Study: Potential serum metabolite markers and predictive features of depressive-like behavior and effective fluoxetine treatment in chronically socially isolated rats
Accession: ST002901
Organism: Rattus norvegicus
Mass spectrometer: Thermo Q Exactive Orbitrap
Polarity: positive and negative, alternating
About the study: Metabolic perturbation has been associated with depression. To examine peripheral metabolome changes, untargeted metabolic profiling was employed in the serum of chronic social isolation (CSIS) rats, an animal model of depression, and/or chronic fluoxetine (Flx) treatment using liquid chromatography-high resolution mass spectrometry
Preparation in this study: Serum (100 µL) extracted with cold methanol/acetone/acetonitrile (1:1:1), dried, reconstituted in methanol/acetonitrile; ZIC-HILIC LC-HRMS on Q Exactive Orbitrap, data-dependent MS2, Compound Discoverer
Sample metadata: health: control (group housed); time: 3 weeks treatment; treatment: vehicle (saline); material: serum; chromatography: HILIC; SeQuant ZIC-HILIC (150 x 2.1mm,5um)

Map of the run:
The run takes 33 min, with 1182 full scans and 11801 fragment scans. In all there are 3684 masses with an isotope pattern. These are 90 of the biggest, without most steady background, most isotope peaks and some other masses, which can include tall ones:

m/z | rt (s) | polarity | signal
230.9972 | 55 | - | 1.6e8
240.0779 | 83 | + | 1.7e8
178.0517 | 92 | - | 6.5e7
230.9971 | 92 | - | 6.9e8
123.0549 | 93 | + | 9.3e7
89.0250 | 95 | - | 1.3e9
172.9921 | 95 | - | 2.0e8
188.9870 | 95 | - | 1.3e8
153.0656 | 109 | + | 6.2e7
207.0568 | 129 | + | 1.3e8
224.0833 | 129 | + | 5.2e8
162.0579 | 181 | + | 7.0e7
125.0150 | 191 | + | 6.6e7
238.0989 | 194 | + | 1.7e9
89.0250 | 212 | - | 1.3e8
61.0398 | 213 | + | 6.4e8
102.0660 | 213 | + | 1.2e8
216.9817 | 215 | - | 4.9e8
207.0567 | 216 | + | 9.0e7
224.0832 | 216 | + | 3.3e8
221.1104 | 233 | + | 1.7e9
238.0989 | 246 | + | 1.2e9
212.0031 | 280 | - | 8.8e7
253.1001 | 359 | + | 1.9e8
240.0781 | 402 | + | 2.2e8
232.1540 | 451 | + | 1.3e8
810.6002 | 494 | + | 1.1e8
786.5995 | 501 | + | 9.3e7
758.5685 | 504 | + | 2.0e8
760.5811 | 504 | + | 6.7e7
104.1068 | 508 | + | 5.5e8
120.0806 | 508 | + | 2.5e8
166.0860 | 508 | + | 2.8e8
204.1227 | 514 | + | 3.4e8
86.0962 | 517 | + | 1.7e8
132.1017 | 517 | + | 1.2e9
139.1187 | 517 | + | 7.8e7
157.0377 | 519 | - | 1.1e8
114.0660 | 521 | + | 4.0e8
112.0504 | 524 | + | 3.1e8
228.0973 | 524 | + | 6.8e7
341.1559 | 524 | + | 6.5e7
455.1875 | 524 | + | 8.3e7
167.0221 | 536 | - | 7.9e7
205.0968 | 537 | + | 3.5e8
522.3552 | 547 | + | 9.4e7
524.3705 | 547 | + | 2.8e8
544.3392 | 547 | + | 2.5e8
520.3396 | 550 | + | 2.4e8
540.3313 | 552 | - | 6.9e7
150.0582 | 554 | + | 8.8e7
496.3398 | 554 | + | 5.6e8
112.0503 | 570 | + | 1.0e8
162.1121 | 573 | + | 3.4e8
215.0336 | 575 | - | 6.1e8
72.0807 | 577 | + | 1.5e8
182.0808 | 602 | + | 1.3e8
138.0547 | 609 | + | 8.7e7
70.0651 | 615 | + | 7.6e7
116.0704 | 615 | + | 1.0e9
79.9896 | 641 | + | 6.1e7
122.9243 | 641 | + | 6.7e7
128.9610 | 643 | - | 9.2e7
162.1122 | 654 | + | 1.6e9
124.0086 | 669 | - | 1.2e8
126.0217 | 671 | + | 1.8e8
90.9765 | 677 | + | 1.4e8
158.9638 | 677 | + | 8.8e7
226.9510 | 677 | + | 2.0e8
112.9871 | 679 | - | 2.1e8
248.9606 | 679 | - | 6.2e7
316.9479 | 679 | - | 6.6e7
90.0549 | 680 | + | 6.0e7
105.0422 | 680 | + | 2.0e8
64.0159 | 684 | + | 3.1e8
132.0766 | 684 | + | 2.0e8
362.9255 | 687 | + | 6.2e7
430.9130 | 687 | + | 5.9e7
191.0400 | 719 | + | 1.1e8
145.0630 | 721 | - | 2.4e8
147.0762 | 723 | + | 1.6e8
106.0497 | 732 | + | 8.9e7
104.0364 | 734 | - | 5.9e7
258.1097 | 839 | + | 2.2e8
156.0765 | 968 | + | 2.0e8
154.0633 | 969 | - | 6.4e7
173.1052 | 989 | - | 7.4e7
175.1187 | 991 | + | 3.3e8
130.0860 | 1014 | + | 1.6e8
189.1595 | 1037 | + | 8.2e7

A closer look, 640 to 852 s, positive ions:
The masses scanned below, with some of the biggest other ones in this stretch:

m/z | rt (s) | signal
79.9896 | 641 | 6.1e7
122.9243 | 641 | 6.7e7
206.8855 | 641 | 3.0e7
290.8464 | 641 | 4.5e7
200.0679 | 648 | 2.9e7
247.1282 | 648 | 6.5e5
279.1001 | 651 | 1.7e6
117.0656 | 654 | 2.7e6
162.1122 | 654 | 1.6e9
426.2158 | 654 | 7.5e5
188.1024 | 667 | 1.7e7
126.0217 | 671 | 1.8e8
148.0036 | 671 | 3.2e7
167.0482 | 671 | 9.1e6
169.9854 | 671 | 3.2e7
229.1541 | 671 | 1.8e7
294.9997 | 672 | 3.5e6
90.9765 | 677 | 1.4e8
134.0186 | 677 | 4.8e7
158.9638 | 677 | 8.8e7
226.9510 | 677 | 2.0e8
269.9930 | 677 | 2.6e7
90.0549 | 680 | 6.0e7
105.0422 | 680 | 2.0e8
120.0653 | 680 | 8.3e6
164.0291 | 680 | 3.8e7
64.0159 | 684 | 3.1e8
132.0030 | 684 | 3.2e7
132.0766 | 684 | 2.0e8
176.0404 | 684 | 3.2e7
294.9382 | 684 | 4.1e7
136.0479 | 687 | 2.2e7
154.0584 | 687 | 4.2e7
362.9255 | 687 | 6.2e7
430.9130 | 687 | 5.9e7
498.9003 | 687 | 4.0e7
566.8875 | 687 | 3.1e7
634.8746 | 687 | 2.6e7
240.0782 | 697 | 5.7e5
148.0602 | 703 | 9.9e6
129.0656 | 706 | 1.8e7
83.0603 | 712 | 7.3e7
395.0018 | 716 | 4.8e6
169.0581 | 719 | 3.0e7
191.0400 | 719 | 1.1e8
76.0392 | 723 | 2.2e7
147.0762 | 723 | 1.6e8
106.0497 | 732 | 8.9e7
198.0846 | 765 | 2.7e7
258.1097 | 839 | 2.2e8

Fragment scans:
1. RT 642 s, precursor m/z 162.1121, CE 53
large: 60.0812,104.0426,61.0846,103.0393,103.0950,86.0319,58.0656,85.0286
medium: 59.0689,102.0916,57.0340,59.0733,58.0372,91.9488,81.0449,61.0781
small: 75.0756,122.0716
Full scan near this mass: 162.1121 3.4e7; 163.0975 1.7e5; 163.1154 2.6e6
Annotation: The ion is C7H16NO3+. Much of the strong signal is not assigned to this ion.

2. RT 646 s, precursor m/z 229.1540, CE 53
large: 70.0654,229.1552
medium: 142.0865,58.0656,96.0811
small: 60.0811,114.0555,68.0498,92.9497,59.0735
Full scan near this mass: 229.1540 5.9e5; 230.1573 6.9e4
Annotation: The ion is C11H21N2O3+.
Annotated peaks:
- 58.0656 = C3H8N+
- 60.0811 = C3H10N+
- 68.0498 = C4H6N+
- 70.0654 = C4H8N+
- 96.0811 = C6H10N+
- 114.0555 = C5H8NO2+
- 142.0865 = C7H12NO2+ (loss of C4H9NO)
- 229.1552 = C11H21N2O3+ (precursor)

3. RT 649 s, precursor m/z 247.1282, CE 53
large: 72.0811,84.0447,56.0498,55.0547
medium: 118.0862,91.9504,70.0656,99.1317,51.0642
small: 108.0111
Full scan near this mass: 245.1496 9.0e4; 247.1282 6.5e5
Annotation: Likely formula C10H18N2O5 ([M+H]+, ion C10H19N2O5+). Class: Carboxylic acids and derivatives.
Possible structures for C10H18N2O5 [M+H]+ (probability):
- gamma-glutamylvaline, CC(C)C(NC(=O)CCC(N)C(=O)O)C(=O)O, p=0.29
- H-glu-val-oh, CC(C)C(NC(=O)C(N)CCC(=O)O)C(=O)O, p=0.11
- other, p=0.60
Annotated peaks:
- 55.0547 = C4H7+
- 56.0498 = C3H6N+
- 70.0656 = C4H8N+
- 72.0811 = C4H10N+
- 84.0447 = C4H6NO+
- 118.0862 = C5H12NO2+

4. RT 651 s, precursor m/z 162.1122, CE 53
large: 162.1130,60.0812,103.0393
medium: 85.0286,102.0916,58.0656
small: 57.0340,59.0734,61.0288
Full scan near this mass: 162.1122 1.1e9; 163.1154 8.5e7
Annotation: The ion is C7H16NO3+.
Annotated peaks:
- 57.0340 = C3H5O+
- 58.0656 = C3H8N+
- 60.0812 = C3H10N+
- 85.0286 = C4H5O2+
- 102.0916 = C5H12NO+ (loss of C2H4O2)
- 103.0393 = C4H7O3+ (loss of C3H9N)
- 162.1130 = C7H16NO3+ (precursor)

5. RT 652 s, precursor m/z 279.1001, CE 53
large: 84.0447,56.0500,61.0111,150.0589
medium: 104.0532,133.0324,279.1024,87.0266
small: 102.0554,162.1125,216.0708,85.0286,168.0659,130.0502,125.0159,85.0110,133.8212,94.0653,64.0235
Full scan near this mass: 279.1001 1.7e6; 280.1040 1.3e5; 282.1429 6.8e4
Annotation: Tentative: gamma-Glutamylmethionine (C10H18N2O5S, [M+H]+), CSCCC(NC(=O)CCC(N)C(=O)O)C(=O)O, or a close isomer. Compound class: Organic acids and derivatives > Carboxylic acids and derivatives.
Annotated peaks:
- 56.0500 = C3H6N+
- 61.0111 = C2H5S+
- 84.0447 = C4H6NO+
- 87.0266 = C4H7S+
- 102.0554 = C4H8NO2+
- 104.0532 = C4H10NS+
- 130.0502 = C5H8NO3+
- 133.0324 = C5H9O2S+
- 150.0589 = C5H12NO2S+
- 168.0659 = C8H10NO3+
- 279.1024 = C10H19N2O5S+ (precursor)

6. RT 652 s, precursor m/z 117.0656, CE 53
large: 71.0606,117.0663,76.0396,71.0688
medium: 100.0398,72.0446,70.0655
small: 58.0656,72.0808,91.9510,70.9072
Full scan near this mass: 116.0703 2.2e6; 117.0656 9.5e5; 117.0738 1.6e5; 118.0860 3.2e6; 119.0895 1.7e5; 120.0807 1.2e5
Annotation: The ion is C4H9N2O2+.
Annotated peaks:
- 58.0656 = C3H8N+ (loss of CHNO2)
- 71.0606 = C3H7N2+ (loss of CH2O2)
- 72.0446 = C3H6NO+ (loss of CH3NO)
- 76.0396 = C2H6NO2+ (loss of C2H3N)
- 100.0398 = C4H6NO2+ (loss of NH3)
- 117.0663 = C4H9N2O2+ (precursor)

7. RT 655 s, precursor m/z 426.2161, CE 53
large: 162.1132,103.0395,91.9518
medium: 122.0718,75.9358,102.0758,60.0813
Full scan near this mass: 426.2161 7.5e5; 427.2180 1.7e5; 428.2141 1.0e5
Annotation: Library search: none. No confident formula.

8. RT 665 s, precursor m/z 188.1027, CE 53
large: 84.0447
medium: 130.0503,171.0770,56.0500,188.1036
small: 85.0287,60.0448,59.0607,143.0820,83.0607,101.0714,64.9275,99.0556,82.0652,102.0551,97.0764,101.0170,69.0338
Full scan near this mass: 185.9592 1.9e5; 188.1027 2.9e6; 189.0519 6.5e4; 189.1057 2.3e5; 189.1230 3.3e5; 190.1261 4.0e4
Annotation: Likely formula C7H13N3O3 ([M+H]+, ion C7H14N3O3+). Class: Carboxylic acids and derivatives.
Possible structures for C7H13N3O3 [M+H]+ (probability):
- CC(=N)NC(=O)CCC(N)C(=O)O (in silico), p=0.16
- 5-amino-2-(1-aminoethylideneamino)-5-oxopentanoic acid, CC(N)=NC(CCC(N)=O)C(=O)O, p=0.06
- N-acetyl-2-aminopentanediamide, CC(=O)NC(=O)C(N)CCC(N)=O, p=0.05
- CC(=O)NC(CCC(=N)N)C(=O)O (in silico), p=0.04
- other, p=0.69
Annotated peaks:
- 56.0500 = C3H6N+
- 84.0447 = C4H6NO+
- 85.0287 = C4H5O2+
- 130.0503 = C5H8NO3+ (loss of C2H6N2)
- 171.0770 = C7H11N2O3+ (loss of NH3)
- 188.1036 = C7H14N3O3+ (precursor)

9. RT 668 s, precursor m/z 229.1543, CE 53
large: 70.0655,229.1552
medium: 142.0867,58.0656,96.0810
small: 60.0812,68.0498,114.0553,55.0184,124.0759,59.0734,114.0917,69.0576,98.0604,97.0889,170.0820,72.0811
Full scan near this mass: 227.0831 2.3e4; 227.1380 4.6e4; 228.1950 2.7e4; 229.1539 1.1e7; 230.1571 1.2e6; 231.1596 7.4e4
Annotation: The ion is C11H21N2O3+. Class: Carboxylic acids and derivatives.
Annotated peaks:
- 58.0656 = C3H8N+
- 60.0812 = C3H10N+
- 68.0498 = C4H6N+
- 70.0655 = C4H8N+
- 96.0810 = C6H10N+
- 142.0867 = C7H12NO2+ (loss of C4H9NO)
- 229.1552 = C11H21N2O3+ (precursor)

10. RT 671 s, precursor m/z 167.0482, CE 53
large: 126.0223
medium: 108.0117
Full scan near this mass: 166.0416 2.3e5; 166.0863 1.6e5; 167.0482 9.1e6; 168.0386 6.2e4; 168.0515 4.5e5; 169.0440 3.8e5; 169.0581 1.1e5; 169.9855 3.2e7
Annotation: The ion is C4H11N2O3S+. Class: Organic sulfonic acids and derivatives.
Annotated peaks:
- 108.0117 = C2H6NO2S+ (loss of C2H5NO)
- 126.0223 = C2H8NO3S+ (loss of C2H3N)

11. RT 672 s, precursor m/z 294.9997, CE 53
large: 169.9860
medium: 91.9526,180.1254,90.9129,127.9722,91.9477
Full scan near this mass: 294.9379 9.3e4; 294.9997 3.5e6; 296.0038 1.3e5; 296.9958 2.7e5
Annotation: Likely inorganic or metal-containing ion.

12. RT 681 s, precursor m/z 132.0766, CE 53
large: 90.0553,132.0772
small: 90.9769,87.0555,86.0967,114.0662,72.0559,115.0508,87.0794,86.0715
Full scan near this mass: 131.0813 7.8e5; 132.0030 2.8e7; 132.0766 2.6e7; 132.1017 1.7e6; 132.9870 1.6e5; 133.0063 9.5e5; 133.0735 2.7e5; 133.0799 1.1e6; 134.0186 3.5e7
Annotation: [M+H]+, C4H9N3O2, CN(CC(=O)O)C(=N)N, Creatine [level 2] Stereochemistry is not determined. Class: Organic acids and derivatives > Carboxylic acids and derivatives.
Annotated peaks:
- 87.0555 = C3H7N2O+ (loss of CH3NO)
- 90.0553 = C3H8NO2+ (loss of CH2N2)
- 114.0662 = C4H8N3O+ (loss of H2O)
- 115.0508 = C4H7N2O2+ (loss of NH3)
- 132.0772 = C4H10N3O2+ (precursor)

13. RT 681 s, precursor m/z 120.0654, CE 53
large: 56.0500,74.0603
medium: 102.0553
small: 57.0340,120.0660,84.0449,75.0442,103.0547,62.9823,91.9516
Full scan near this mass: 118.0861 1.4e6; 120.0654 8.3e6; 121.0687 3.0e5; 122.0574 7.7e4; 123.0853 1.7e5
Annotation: Likely formula C4H9NO3 ([M+H]+, ion C4H10NO3+).
Possible structures for C4H9NO3 [M+H]+ (probability):
- threonine, CC(O)C(N)C(=O)O, p=0.16
- other, p=0.84
Annotated peaks:
- 56.0500 = C3H6N+ (loss of CH2O2 + H2O)
- 57.0340 = C3H5O+ (loss of CH5NO2)
- 74.0603 = C3H8NO+ (loss of CH2O2)
- 102.0553 = C4H8NO2+ (loss of H2O)
- 120.0660 = C4H10NO3+ (precursor)

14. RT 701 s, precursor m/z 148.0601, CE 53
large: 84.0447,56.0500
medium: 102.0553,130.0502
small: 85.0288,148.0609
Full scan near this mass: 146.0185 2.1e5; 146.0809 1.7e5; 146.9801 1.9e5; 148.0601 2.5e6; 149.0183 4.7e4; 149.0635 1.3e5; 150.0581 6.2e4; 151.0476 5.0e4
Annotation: [M+H]+ of C5H9NO4: glutamic acid, NC(CCC(=O)O)C(=O)O. Class: Carboxylic acids and derivatives.
Possible structures for C5H9NO4 [M+H]+ (probability):
- glutamic acid, NC(CCC(=O)O)C(=O)O, p=0.92
- other, p=0.08
Annotated peaks:
- 56.0500 = C3H6N+ (loss of C2H4O4)
- 84.0447 = C4H6NO+ (loss of CH2O2 + H2O)
- 102.0553 = C4H8NO2+ (loss of CH2O2)
- 130.0502 = C5H8NO3+ (loss of H2O)
- 148.0609 = C5H10NO4+ (precursor)

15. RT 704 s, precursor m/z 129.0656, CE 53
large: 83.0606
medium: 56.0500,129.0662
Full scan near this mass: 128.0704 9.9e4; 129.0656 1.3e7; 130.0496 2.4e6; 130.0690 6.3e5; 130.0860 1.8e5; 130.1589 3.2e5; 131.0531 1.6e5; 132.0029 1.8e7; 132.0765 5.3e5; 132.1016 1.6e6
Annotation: Likely formula C5H8N2O2 ([M+H]+, ion C5H9N2O2+).
Possible structures for C5H8N2O2 [M+H]+ (probability):
- 1,2,5,6-tetrahydropyrimidine-6-carboxylic acid, O=C(O)C1CC=NCN1, p=0.10
- 1,4,5,6-tetrahydropyridazine-6-carboxylic acid, O=C(O)C1CCC=NN1, p=0.07
- 2-Amino-4-cyanobutanoic acid, N#CCCC(N)C(=O)O, p=0.05
- other, p=0.78
Annotated peaks:
- 56.0500 = C3H6N+ (loss of C2H3NO2)
- 83.0606 = C4H7N2+ (loss of CH2O2)
- 129.0662 = C5H9N2O2+ (precursor)

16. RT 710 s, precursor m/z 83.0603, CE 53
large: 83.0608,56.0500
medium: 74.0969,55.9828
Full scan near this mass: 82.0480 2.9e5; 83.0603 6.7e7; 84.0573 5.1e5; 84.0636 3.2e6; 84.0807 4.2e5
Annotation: The ion is C4H7N2+. May be an in-source fragment.
Annotated peaks:
- 56.0500 = C3H6N+ (loss of HCN)
- 83.0608 = C4H7N2+ (precursor)

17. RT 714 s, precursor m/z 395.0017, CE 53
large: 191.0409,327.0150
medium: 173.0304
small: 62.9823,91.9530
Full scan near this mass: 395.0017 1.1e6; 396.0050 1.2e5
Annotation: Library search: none. Tentative formulas, best first: C11H11N2O12S+, score 0.30.

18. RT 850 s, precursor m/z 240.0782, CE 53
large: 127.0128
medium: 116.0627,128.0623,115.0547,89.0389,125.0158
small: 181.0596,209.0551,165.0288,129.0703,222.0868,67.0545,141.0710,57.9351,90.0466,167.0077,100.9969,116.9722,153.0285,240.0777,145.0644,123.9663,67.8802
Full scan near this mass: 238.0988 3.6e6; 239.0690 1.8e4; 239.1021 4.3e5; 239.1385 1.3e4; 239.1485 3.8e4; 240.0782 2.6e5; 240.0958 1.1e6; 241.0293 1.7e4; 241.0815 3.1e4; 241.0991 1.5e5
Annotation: The ion is C12H15ClNO2+. This scan alone may not settle the call. Much of the strong signal is not assigned to this ion. The spectrum may be mixed.

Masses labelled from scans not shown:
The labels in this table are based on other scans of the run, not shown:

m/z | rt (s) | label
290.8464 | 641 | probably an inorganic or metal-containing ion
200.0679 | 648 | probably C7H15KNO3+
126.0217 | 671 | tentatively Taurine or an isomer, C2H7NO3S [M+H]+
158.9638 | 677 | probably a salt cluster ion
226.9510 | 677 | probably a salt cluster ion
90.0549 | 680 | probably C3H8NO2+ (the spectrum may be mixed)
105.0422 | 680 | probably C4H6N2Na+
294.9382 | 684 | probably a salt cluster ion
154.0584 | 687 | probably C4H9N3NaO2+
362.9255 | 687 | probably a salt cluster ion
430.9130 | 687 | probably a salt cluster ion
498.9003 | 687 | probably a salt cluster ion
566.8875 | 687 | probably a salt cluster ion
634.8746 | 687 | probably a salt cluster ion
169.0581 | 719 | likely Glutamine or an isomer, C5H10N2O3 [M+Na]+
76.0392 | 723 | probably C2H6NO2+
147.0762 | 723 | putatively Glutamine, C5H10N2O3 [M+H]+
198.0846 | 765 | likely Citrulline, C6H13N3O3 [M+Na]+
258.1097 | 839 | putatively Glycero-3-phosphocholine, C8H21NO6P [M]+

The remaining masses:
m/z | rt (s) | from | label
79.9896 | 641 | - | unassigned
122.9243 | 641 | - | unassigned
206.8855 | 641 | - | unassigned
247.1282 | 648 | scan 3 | probably C10H18N2O5 [M+H]+
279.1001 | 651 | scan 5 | tentatively gamma-Glutamylmethionine or an isomer, C10H18N2O5S [M+H]+
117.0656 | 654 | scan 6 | C4H9N2O2+
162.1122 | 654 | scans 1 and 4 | probably C7H16NO3+ (the spectrum may be mixed)
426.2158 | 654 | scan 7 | unassigned
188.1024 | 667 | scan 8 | probably C7H13N3O3 [M+H]+
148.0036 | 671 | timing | probably [M+Na]+ of the molecule that gives 126.0217 (tentatively Taurine or an isomer)
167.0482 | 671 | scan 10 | C4H11N2O3S+
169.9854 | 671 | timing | probably [M+2Na-H]+ of the molecule that gives 126.0217 (tentatively Taurine or an isomer)
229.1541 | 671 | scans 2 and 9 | C11H21N2O3+
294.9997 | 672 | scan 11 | probably an inorganic or metal-containing ion
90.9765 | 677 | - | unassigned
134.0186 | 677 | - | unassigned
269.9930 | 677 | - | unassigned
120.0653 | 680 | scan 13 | probably C4H9NO3 [M+H]+
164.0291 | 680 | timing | probably [M+2Na-H]+ of the molecule that gives 120.0653 (C4H9NO3)
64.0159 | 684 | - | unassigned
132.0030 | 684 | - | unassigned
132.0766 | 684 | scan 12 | putatively Creatine, C4H9N3O2 [M+H]+
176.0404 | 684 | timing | probably [M+2Na-H]+ of the molecule that gives 132.0766 (putatively Creatine)
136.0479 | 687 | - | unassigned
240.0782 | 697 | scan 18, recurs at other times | probably C12H15ClNO2+ (the spectrum may be mixed) (perhaps background, or a peak's tail)
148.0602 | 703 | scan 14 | glutamic acid, C5H9NO4 [M+H]+
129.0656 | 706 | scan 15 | probably C5H8N2O2 [M+H]+
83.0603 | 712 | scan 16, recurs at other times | C4H7N2+ (perhaps background, or a peak's tail)
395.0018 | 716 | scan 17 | unassigned
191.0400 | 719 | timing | probably [M+2Na-H]+ of the molecule that gives 169.0581 (likely Glutamine or an isomer)
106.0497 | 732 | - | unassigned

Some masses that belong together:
- At 671 s, 3 masses probably come from one molecule, tentatively Taurine or an isomer (C2H7NO3S): 126.0217 [M+H]+, 148.0036 [M+Na]+ and 169.9854 [M+2Na-H]+.
- At 680 s, 2 masses probably come from one molecule, C4H9NO3: 120.0653 [M+H]+ and 164.0291 [M+2Na-H]+.
- At 684 s, 2 masses probably come from one molecule, putatively Creatine (C4H9N3O2): 132.0766 [M+H]+ and 176.0404 [M+2Na-H]+.
- At 719 s, 2 masses probably come from one molecule, likely Glutamine or an isomer (C5H10N2O3): 169.0581 [M+Na]+ and 191.0400 [M+2Na-H]+.